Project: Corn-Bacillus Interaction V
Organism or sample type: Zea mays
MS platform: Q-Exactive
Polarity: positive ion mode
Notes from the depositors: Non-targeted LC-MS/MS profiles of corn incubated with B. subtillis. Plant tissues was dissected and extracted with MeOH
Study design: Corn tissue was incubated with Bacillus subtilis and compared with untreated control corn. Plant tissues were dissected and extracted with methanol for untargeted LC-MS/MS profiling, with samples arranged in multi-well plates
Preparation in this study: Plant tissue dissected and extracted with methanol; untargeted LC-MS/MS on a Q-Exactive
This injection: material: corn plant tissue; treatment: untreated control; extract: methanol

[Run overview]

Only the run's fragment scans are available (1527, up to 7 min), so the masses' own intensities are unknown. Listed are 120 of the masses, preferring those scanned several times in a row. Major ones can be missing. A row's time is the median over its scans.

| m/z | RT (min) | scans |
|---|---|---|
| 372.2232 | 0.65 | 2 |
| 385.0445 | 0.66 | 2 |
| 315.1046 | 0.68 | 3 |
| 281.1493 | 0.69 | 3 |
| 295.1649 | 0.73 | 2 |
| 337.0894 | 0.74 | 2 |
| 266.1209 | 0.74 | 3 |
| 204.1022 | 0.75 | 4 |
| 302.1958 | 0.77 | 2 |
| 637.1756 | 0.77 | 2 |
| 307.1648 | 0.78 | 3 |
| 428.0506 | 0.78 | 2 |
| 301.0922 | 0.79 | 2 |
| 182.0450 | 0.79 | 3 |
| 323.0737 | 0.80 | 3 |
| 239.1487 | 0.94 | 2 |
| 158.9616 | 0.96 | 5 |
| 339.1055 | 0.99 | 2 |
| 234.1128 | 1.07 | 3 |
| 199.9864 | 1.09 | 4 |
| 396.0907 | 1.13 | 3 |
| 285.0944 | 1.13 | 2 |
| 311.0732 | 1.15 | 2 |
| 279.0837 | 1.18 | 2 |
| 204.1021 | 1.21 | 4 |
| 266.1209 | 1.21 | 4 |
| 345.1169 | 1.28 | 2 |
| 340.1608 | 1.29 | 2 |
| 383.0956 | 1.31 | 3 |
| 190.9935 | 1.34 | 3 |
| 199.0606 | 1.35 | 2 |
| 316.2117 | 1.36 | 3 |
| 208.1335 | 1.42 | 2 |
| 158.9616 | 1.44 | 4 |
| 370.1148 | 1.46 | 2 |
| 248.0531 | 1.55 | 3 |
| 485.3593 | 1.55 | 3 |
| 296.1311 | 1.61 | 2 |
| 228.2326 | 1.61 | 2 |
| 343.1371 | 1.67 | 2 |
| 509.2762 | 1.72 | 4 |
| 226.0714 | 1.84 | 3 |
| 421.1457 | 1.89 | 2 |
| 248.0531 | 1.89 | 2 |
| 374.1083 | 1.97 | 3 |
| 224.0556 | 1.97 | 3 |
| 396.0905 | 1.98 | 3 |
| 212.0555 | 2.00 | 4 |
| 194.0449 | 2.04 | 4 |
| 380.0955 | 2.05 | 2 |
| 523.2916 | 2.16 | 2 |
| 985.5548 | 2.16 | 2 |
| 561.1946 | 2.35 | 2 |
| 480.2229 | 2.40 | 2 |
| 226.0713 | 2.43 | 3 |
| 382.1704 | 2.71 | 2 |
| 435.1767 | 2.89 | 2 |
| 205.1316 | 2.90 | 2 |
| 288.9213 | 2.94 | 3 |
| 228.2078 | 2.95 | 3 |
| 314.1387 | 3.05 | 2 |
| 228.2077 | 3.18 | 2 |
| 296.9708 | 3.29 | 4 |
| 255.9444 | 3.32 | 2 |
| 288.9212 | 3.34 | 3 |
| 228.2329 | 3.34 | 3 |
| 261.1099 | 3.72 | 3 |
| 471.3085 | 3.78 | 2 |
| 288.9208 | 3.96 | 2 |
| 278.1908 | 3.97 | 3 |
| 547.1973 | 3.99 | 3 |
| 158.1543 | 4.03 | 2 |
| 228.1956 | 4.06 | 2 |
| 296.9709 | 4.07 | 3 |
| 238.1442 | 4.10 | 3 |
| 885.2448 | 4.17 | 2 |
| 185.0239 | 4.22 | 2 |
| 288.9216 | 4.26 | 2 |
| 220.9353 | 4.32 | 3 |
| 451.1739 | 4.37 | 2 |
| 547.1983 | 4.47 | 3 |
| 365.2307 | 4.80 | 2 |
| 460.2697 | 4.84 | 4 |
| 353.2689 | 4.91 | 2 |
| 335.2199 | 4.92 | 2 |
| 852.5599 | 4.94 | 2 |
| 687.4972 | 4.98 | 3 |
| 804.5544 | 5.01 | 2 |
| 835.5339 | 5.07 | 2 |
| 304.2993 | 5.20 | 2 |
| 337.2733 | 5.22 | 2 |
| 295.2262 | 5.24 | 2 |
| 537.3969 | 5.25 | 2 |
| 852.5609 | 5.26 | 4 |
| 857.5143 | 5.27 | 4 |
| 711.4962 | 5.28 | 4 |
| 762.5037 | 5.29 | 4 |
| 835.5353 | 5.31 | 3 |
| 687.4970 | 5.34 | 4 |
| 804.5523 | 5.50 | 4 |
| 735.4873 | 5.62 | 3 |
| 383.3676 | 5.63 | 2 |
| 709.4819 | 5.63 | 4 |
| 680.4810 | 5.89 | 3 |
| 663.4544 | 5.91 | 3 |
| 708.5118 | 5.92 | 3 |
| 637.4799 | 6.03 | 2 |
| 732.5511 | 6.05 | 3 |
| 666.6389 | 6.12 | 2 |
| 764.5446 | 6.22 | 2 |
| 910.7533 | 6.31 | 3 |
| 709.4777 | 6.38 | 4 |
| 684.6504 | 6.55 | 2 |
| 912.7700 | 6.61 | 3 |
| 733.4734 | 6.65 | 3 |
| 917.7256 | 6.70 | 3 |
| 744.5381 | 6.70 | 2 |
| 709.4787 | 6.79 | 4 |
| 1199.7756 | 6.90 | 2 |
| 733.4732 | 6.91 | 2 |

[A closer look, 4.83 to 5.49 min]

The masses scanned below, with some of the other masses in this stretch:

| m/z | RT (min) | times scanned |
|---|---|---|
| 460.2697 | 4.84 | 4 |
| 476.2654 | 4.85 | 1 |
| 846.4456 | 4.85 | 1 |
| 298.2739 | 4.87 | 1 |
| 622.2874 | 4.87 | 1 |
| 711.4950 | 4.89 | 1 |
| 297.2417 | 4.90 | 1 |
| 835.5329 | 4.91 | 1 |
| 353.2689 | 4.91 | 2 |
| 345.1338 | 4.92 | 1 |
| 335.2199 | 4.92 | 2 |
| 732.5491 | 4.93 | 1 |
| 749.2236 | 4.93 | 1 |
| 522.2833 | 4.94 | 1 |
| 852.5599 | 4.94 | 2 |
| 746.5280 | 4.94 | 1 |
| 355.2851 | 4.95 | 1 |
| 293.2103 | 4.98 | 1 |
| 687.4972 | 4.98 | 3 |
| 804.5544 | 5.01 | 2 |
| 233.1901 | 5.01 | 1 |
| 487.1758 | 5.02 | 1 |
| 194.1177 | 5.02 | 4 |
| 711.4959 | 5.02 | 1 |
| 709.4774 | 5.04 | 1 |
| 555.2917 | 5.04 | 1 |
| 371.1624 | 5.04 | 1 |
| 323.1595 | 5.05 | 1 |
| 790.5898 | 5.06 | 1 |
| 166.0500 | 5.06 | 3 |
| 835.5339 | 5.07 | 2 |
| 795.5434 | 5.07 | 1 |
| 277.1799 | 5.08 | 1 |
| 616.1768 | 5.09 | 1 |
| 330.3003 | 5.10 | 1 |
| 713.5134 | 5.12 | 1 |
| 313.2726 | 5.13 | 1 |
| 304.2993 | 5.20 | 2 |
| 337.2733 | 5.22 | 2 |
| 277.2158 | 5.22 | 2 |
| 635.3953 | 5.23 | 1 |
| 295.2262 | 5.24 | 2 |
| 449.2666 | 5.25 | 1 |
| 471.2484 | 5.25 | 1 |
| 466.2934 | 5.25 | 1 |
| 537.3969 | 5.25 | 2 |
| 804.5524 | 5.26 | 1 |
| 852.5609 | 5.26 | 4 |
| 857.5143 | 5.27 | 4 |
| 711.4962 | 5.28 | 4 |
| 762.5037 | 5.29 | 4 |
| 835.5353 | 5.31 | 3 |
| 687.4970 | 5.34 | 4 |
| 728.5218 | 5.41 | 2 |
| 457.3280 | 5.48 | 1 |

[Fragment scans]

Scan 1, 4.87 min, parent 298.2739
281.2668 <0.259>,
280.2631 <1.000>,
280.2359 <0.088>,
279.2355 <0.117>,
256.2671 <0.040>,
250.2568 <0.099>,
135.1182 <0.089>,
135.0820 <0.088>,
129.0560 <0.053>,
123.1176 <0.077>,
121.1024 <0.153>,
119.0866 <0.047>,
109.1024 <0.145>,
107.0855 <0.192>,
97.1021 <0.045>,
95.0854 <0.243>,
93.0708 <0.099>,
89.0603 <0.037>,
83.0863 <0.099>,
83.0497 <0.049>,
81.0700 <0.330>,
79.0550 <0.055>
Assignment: The ion is C18H36NO2+. A better scan would help confirm this.
Peak formulas, by exact mass:
79.0550 C6H7+
81.0700 C6H9+
83.0497 C5H7O+
83.0863 C6H11+
93.0708 C7H9+
95.0854 C7H11+
97.1021 C7H13+
107.0855 C8H11+
123.1176 C9H15+
280.2631 C18H34NO+ loss of H2O

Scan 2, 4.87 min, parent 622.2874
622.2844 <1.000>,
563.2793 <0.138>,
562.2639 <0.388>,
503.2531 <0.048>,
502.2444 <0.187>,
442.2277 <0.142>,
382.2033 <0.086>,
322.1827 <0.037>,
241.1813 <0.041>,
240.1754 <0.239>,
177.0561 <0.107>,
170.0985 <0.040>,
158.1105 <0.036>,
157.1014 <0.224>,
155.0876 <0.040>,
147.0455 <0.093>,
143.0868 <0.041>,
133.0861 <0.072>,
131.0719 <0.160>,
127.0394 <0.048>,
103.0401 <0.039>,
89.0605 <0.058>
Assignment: Low-mass fragments fit 157.1014 C12H13+, 133.0861 C6H13O3+, 127.0394 C6H7O3+. Commonly read as 133.0861 (polyethylene glycol unit), though other structures fit.

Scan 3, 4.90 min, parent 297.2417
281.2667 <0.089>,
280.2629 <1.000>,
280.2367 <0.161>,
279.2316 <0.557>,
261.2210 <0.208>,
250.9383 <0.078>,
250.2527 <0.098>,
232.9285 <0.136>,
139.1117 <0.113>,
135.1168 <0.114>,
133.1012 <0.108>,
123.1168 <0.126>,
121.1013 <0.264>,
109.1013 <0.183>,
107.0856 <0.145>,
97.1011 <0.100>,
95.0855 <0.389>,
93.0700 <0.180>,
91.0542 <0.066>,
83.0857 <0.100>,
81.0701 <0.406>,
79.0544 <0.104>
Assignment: The ion is C18H33O3+.
Peak formulas, by exact mass:
79.0544 C6H7+
81.0701 C6H9+
83.0857 C6H11+
91.0542 C7H7+
93.0700 C7H9+
95.0855 C7H11+
97.1011 C7H13+
107.0856 C8H11+
109.1013 C8H13+
121.1013 C9H13+
123.1168 C9H15+
133.1012 C10H13+
135.1168 C10H15+
139.1117 C9H15O+
261.2210 C18H29O+ loss of 2 H2O
279.2316 C18H31O2+ loss of H2O

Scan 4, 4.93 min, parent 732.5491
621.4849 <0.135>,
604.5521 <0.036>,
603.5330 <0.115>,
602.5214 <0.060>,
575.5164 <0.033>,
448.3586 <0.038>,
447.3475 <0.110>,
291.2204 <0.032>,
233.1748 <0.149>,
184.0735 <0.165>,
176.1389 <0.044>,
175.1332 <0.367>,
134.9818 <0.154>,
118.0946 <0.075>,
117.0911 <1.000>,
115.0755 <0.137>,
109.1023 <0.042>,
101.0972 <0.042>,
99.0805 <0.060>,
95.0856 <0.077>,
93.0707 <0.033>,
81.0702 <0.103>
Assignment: [M+NH4]+ of C36H74O13; best candidate, uncertain: PPG (12), CC(O)COC(C)COC(C)COC(C)COC(C)COC(C)COC(C)COC(C)COC(C)COC(C)COC(C)COC(C)CO. A better scan would help confirm this.
Possible structures for C36H74O13 [M+NH4]+ (probability):
PPG (12), CC(O)COC(C)COC(C)COC(C)COC(C)COC(C)COC(C)COC(C)COC(C)COC(C)COC(C)COC(C)CO 0.62
OCCCOCCCOCCCOCCCOCCCOCCCOCCCOCCCOCCCOCCCOCCCOCCCO 0.04
none of these 0.34
Peak formulas, by exact mass:
81.0702 C6H9+
95.0856 C7H11+
99.0805 C6H11O+
115.0755 C6H11O2+
117.0911 C6H13O2+
175.1332 C9H19O3+
233.1748 C12H25O4+

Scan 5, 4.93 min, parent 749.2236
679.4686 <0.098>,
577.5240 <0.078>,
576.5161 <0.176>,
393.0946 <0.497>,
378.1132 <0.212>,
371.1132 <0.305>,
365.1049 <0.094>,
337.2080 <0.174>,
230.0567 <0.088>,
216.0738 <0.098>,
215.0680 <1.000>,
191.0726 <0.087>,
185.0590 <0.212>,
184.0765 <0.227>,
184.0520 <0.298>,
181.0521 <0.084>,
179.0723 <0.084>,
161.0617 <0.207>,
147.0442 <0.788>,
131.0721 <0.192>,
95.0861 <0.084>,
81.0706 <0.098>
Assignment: Likely formula C40H38O13 ([M+Na]+, ion C40H38NaO13+).
Peak formulas, by exact mass:
81.0706 C6H9+
95.0861 C7H11+
147.0442 C9H7O2+
184.0520 C12H8O2+•
185.0590 C12H9O2+
215.0680 C11H12NaO3+
365.1049 C12H22NaO11+
371.1132 C20H19O7+
393.0946 C20H18NaO7+

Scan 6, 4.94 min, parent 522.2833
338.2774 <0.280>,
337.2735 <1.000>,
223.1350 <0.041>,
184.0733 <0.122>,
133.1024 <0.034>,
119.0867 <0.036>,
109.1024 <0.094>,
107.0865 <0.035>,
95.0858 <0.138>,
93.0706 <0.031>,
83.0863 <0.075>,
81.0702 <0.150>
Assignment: Probably LPS 18:2, C24H44NO9P, as [M+H]+.
Peak formulas, by exact mass:
81.0702 C6H9+
83.0863 C6H11+
95.0858 C7H11+
184.0733 C5H15NO4P+
337.2735 C21H37O3+

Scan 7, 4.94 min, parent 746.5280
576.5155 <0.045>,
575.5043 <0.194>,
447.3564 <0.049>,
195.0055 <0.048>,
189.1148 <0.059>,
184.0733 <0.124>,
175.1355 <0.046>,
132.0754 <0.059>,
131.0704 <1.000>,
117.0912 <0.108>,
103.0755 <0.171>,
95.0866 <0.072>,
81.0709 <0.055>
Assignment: Ion formula probably C36H76NO14+. A better scan would help confirm this.
Possible structures for C36H72O14 [M+NH4]+ (probability):
CC(O)COC(C)COC(C)COC(C)COC(C)COC(C)COC(C)COC(C)COC(C)COC(C)COC(C)COC(C)C(=O)O (in silico) 0.07
CC(O)COC(C)COC(C)COC(C)COC(C)COC(C)COC(C)COC(C)COC(C)COC(C)COC(C)COCCC(=O)O 0.03
none of these 0.90
Peak formulas, by exact mass:
103.0755 C5H11O2+
117.0912 C6H13O2+
131.0704 C6H11O3+

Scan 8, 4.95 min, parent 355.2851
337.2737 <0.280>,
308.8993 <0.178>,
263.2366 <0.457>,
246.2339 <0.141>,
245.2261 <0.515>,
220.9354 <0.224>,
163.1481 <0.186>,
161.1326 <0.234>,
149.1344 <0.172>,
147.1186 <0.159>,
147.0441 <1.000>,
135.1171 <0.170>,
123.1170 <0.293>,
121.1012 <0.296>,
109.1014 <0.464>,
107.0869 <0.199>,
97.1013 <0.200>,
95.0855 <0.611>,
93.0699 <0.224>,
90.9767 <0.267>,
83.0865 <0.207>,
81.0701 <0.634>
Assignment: The ion is C21H39O4+.
Peak formulas, by exact mass:
81.0701 C6H9+
83.0865 C6H11+
93.0699 C7H9+
95.0855 C7H11+
97.1013 C7H13+
109.1014 C8H13+
121.1012 C9H13+
123.1170 C9H15+
135.1171 C10H15+
161.1326 C12H17+
163.1481 C12H19+
245.2261 C18H29+
246.2339 C18H30+•
263.2366 C18H31O+ loss of C3H8O3
337.2737 C21H37O3+ loss of H2O

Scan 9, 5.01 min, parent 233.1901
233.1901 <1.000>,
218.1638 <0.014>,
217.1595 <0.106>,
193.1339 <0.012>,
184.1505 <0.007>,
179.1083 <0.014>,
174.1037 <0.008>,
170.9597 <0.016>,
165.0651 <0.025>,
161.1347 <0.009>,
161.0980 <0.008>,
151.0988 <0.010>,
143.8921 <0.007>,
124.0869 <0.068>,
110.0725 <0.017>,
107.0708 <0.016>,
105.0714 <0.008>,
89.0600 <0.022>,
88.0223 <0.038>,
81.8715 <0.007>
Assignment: Ion formula probably C16H25O+.

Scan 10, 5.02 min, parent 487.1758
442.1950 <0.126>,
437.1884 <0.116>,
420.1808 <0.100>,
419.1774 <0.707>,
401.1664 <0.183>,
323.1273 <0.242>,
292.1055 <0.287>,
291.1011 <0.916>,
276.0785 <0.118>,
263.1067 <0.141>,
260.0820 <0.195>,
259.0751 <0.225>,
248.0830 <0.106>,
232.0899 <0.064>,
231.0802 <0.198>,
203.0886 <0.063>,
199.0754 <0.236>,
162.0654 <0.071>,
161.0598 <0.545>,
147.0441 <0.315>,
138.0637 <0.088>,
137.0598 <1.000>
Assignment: Likely formula C29H26O7 ([M+H]+, ion C29H27O7+).
Peak formulas, by exact mass:
137.0598 C8H9O2+
147.0441 C9H7O2+
161.0598 C10H9O2+
199.0754 C13H11O2+
231.0802 C17H11O+
248.0830 C17H12O2+•
259.0751 C18H11O2+
263.1067 C18H15O2+
276.0785 C18H12O3+•
291.1011 C19H15O3+
323.1273 C20H19O4+

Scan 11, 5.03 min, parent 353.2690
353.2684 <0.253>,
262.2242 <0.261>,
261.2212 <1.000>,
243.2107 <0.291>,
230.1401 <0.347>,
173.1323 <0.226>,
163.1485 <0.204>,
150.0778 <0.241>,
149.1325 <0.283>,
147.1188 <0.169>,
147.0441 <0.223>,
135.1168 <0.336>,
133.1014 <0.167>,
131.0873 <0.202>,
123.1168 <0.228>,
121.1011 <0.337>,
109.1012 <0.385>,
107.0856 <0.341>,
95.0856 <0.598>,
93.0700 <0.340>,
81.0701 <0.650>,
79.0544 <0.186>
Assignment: Tentatively the lipid MG 18:3 (C21H36O4, [M+H]+).
Peak formulas, by exact mass:
79.0544 C6H7+
81.0701 C6H9+
93.0700 C7H9+
95.0856 C7H11+
107.0856 C8H11+
109.1012 C8H13+
121.1011 C9H13+
123.1168 C9H15+
133.1014 C10H13+
135.1168 C10H15+
147.0441 C9H7O2+
149.1325 C11H17+
163.1485 C12H19+
173.1323 C13H17+
243.2107 C18H27+
261.2212 C18H29O+ loss of C3H8O3
353.2684 C21H37O4+ (precursor)

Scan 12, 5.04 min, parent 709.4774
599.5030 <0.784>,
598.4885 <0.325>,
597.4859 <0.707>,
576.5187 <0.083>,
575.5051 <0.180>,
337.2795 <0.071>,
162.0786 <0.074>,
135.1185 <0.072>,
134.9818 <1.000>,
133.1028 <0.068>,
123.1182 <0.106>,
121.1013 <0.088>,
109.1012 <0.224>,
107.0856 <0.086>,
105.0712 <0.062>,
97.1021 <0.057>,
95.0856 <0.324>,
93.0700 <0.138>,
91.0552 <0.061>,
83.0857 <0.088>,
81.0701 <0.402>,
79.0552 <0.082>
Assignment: Likely formula C38H71O8P ([M+Na]+, ion C38H71NaO8P+).
Peak formulas, by exact mass:
79.0552 C6H7+
81.0701 C6H9+
83.0857 C6H11+
91.0552 C7H7+
93.0700 C7H9+
95.0856 C7H11+
97.1021 C7H13+
107.0856 C8H11+
109.1012 C8H13+
121.1013 C9H13+
134.9818 CH5NaO4P+
575.5051 C37H67O4+
599.5030 C37H68NaO4+

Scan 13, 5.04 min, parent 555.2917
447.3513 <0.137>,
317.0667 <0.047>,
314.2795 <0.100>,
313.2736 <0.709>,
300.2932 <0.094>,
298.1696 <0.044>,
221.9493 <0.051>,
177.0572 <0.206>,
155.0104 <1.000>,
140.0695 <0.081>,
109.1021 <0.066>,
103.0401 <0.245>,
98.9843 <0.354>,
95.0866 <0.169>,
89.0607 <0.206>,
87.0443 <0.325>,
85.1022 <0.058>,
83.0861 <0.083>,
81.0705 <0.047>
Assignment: Tentatively the lipid LPI 16:0 (C25H49O12P, [M+H-H2O]+).
Peak formulas, by exact mass:
81.0705 C6H9+
83.0861 C6H11+
85.1022 C6H13+
87.0443 C4H7O2+
89.0607 C4H9O2+
98.9843 H4O4P+
109.1021 C8H13+
155.0104 C3H8O5P+
313.2736 C19H37O3+

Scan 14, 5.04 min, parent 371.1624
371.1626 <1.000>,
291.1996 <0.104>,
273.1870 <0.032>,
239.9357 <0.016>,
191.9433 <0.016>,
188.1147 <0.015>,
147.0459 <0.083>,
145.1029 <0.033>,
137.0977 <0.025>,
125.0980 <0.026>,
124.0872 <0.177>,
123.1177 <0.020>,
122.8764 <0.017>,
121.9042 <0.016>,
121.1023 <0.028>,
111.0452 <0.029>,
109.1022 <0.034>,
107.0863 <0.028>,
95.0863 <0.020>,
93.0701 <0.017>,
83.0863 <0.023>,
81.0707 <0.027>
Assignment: Low-mass fragments fit 124.0872 C6H10N3+, 93.0701 C7H9+.

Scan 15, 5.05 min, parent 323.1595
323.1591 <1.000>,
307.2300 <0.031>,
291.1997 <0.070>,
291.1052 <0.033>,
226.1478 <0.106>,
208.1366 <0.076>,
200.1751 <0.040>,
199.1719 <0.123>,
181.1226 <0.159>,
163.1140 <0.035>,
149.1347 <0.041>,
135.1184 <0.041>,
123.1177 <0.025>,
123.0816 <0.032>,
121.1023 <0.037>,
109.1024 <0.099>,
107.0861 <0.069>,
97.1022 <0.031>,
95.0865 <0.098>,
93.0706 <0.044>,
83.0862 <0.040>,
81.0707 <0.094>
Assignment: Low-mass fragments fit 107.0861 C8H11+, 93.0706 C7H9+, 83.0862 C6H11+.

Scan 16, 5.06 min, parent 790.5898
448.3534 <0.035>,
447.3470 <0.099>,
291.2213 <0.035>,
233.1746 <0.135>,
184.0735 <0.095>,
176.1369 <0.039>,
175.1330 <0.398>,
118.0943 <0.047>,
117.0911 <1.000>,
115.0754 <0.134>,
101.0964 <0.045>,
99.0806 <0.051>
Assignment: Likely CC(O)COC(C)COC(C)COC(C)COC(C)COC(C)COC(C)COC(C)COC(C)COC(C)COC(C)COC(C)COC(C)CO (C39H80O14, [M+NH4]+).
Possible structures for C39H80O14 [M+NH4]+ (probability):
CC(O)COC(C)COC(C)COC(C)COC(C)COC(C)COC(C)COC(C)COC(C)COC(C)COC(C)COC(C)COC(C)CO 0.75
none of these 0.25
Peak formulas, by exact mass:
99.0806 C6H11O+
101.0964 C6H13O+
115.0754 C6H11O2+
117.0911 C6H13O2+
175.1330 C9H19O3+
233.1746 C12H25O4+

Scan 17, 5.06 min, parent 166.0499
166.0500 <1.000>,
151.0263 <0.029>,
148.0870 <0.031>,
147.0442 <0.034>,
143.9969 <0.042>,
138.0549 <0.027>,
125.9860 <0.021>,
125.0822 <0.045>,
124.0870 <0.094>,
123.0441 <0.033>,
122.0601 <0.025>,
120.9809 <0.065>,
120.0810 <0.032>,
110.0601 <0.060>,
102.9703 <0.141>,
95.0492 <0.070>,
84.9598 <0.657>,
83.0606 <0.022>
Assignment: Probably not a sample metabolite as such: calcium adduct ion, CaC2H12N3O3+.

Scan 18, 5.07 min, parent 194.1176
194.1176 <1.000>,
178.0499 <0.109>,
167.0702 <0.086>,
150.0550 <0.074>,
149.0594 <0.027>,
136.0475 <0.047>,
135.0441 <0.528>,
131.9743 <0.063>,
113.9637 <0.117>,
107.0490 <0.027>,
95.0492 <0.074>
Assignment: Likely formula C11H15NO2 ([M+H]+, ion C11H16NO2+).
Peak formulas, by exact mass:
95.0492 C6H7O+ loss of C5H9NO
107.0490 C7H7O+ loss of C4H9NO
135.0441 C8H7O2+ loss of C3H9N
149.0594 C9H9O2+ loss of C2H7N
150.0550 C8H8NO2+ loss of C3H8
194.1176 C11H16NO2+ (precursor)

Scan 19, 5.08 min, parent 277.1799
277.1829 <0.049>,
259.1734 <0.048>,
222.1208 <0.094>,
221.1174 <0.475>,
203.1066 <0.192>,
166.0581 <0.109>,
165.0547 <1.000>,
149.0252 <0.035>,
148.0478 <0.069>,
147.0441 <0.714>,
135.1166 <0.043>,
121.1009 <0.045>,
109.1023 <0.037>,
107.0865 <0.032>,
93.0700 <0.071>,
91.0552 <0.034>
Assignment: [M+H]+ of C17H24O3; best candidate, uncertain: 3,5-Di-tert-butyl-4-hydroxycinnamic acid, (E)-, CC(C)(C)c1cc(C=CC(=O)O)cc(C(C)(C)C)c1O.
Possible structures for C17H24O3 [M+H]+ (probability):
3,5-Di-tert-butyl-4-hydroxycinnamic acid, (E)-, CC(C)(C)c1cc(C=CC(=O)O)cc(C(C)(C)C)c1O 0.69
6,8-ditert-butyl-2-hydroxy-2,3-dihydrochromen-4-one, CC(C)(C)c1cc2c(c(C(C)(C)C)c1)OC(O)CC2=O 0.04
none of these 0.27
Peak formulas, by exact mass:
93.0700 C7H9+
121.1009 C9H13+
135.1166 C10H15+
147.0441 C9H7O2+
165.0547 C9H9O3+
203.1066 C13H15O2+ loss of C4H10O
221.1174 C13H17O3+ loss of C4H8
277.1829 C17H25O3+ (precursor)

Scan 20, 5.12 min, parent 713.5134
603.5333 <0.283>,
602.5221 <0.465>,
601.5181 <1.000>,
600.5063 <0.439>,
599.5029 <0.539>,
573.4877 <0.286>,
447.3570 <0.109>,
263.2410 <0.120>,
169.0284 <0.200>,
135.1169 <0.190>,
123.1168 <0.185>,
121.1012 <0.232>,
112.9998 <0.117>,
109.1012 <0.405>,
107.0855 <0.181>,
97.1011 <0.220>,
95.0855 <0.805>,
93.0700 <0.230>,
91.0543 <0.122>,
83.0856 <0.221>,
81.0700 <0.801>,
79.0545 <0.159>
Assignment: Low-mass fragments fit 135.1169 C10H15+, 123.1168 C9H15+, 121.1012 C9H13+, 109.1012 C8H13+, 107.0855 C8H11+, 97.1011 C7H13+, 95.0855 C7H11+, 93.0700 C7H9+, 91.0543 C7H7+, 83.0856 C6H11+, 81.0700 C6H9+, 79.0545 C6H7+.

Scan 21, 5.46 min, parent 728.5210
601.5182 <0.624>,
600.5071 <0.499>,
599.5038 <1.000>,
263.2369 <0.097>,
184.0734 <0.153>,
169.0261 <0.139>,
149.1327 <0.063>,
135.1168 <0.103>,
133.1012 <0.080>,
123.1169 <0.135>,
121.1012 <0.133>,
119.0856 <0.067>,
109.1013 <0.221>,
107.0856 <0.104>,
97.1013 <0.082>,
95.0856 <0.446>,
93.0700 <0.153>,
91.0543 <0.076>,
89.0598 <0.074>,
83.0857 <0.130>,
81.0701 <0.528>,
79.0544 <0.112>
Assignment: Ion formula probably C40H75NO8P+.
Peak formulas, by exact mass:
79.0544 C6H7+
81.0701 C6H9+
83.0857 C6H11+
91.0543 C7H7+
93.0700 C7H9+
95.0856 C7H11+
97.1013 C7H13+
107.0856 C8H11+
109.1013 C8H13+
119.0856 C9H11+
121.1012 C9H13+
123.1169 C9H15+
133.1012 C10H13+
135.1168 C10H15+
149.1327 C11H17+
169.0261 C4H10O5P+
184.0734 C5H15NO4P+
263.2369 C18H31O+
599.5038 C39H67O4+
601.5182 C39H69O4+

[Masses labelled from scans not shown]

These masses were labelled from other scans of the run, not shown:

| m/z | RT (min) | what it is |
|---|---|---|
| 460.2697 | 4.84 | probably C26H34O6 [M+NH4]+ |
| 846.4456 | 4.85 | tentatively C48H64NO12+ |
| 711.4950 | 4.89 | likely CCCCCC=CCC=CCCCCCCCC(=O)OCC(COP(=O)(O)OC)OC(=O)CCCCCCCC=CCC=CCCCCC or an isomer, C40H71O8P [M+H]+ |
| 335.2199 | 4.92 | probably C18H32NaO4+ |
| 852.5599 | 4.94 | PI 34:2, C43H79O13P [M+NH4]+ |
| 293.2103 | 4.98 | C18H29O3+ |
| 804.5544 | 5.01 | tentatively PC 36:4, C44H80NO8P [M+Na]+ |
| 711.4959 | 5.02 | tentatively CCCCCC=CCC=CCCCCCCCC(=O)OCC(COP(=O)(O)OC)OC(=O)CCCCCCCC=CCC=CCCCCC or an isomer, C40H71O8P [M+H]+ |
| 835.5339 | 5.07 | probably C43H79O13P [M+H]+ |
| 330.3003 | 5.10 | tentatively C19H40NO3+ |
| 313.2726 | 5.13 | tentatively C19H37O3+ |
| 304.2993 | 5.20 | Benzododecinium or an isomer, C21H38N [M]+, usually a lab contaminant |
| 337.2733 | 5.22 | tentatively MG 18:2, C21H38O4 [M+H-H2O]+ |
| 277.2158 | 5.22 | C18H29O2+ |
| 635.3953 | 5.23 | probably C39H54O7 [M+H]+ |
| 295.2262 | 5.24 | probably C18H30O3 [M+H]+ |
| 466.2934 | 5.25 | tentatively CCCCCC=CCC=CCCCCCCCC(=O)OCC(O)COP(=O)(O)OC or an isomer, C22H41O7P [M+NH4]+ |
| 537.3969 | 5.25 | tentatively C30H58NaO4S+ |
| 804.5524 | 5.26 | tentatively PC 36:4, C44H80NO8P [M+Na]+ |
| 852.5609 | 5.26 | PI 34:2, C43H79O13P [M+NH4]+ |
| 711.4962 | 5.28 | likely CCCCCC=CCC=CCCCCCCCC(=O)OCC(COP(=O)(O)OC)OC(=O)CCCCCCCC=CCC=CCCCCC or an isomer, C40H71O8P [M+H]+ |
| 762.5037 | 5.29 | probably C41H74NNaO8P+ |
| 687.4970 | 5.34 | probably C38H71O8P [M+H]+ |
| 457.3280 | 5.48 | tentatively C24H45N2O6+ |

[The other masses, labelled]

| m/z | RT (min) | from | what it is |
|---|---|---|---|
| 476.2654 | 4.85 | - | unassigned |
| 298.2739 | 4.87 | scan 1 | probably C18H36NO2+ |
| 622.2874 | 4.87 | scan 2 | unassigned |
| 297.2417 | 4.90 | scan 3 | C18H33O3+ |
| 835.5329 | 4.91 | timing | probably [M+H]+ of the molecule that gives 852.5599 (PI 34:2) |
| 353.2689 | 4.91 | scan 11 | tentatively MG 18:3, C21H36O4 [M+H]+ |
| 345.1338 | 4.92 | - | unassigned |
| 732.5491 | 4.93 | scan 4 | tentatively PPG (12), C36H74O13 [M+NH4]+, usually a lab contaminant |
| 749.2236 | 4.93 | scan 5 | probably C40H38O13 [M+Na]+ |
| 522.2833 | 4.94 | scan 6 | likely LPS 18:2, C24H44NO9P [M+H]+ |
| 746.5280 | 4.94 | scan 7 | tentatively C36H76NO14+ |
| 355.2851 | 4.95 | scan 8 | C21H39O4+ |
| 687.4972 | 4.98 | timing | probably [M+H]+ of the molecule that gives 709.4774 (C38H71O8P) |
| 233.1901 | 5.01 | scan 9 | tentatively C16H25O+ |
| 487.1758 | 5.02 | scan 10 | probably C29H26O7 [M+H]+ |
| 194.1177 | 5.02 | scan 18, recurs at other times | probably C11H15NO2 [M+H]+ (perhaps background, or a peak's tail) |
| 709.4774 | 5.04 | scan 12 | probably C38H71O8P [M+Na]+ |
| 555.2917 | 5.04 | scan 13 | tentatively LPI 16:0, C25H49O12P [M+H-H2O]+ |
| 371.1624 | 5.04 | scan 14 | unassigned |
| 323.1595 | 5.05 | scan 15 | unassigned |
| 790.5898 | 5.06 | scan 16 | likely CC(O)COC(C)COC(C)COC(C)COC(C)COC(C)COC(C)COC(C)COC(C)COC(C)COC(C)COC(C)COC(C)CO, C39H80O14 [M+NH4]+, usually a lab contaminant |
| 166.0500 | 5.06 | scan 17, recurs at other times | probably a calcium adduct ion (perhaps background, or a peak's tail) |
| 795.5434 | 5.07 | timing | probably [M+Na]+ of the molecule that gives 790.5898 (C39H80O14), usually a lab contaminant |
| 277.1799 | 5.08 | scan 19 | tentatively 3,5-Di-tert-butyl-4-hydroxycinnamic acid, (E)-, C17H24O3 [M+H]+, usually a lab contaminant |
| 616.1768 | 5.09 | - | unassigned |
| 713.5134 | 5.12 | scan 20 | unassigned |
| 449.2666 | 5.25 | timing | probably [M+H]+ of the molecule that gives 466.2934 (tentatively CCCCCC=CCC=CCCCCCCCC(=O)OCC(O)COP(=O)(O)OC or an isomer) |
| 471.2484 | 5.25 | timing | probably [M+Na]+ of the molecule that gives 466.2934 (tentatively CCCCCC=CCC=CCCCCCCCC(=O)OCC(O)COP(=O)(O)OC or an isomer) |
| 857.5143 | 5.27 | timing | probably [M+Na]+ of the molecule that gives 852.5609 (PI 34:2) |
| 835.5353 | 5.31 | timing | probably [M+H]+ of the molecule that gives 852.5609 (PI 34:2) |
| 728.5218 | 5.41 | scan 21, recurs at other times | tentatively C40H75NO8P+ (perhaps background, or a peak's tail) |

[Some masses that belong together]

- At 4.94 min, 2 masses probably come from one molecule, PI 34:2 (C43H79O13P): 852.5599 [M+NH4]+ and 835.5329 [M+H]+.
- At 5.04 min, 2 masses probably come from one molecule, C38H71O8P: 709.4774 [M+Na]+ and 687.4972 [M+H]+.
- At 5.06 min, 2 masses probably come from one molecule, likely CC(O)COC(C)COC(C)COC(C)COC(C)COC(C)COC(C)COC(C)COC(C)COC(C)COC(C)COC(C)COC(C)CO (C39H80O14), usually a lab contaminant: 790.5898 [M+NH4]+ and 795.5434 [M+Na]+.
- At 5.25 min, 3 masses probably come from one molecule, tentatively CCCCCC=CCC=CCCCCCCCC(=O)OCC(O)COP(=O)(O)OC or an isomer (C22H41O7P): 466.2934 [M+NH4]+, 449.2666 [M+H]+ and 471.2484 [M+Na]+.
- At 5.26 min, 3 masses probably come from one molecule, PI 34:2 (C43H79O13P): 852.5609 [M+NH4]+, 835.5353 [M+H]+ and 857.5143 [M+Na]+.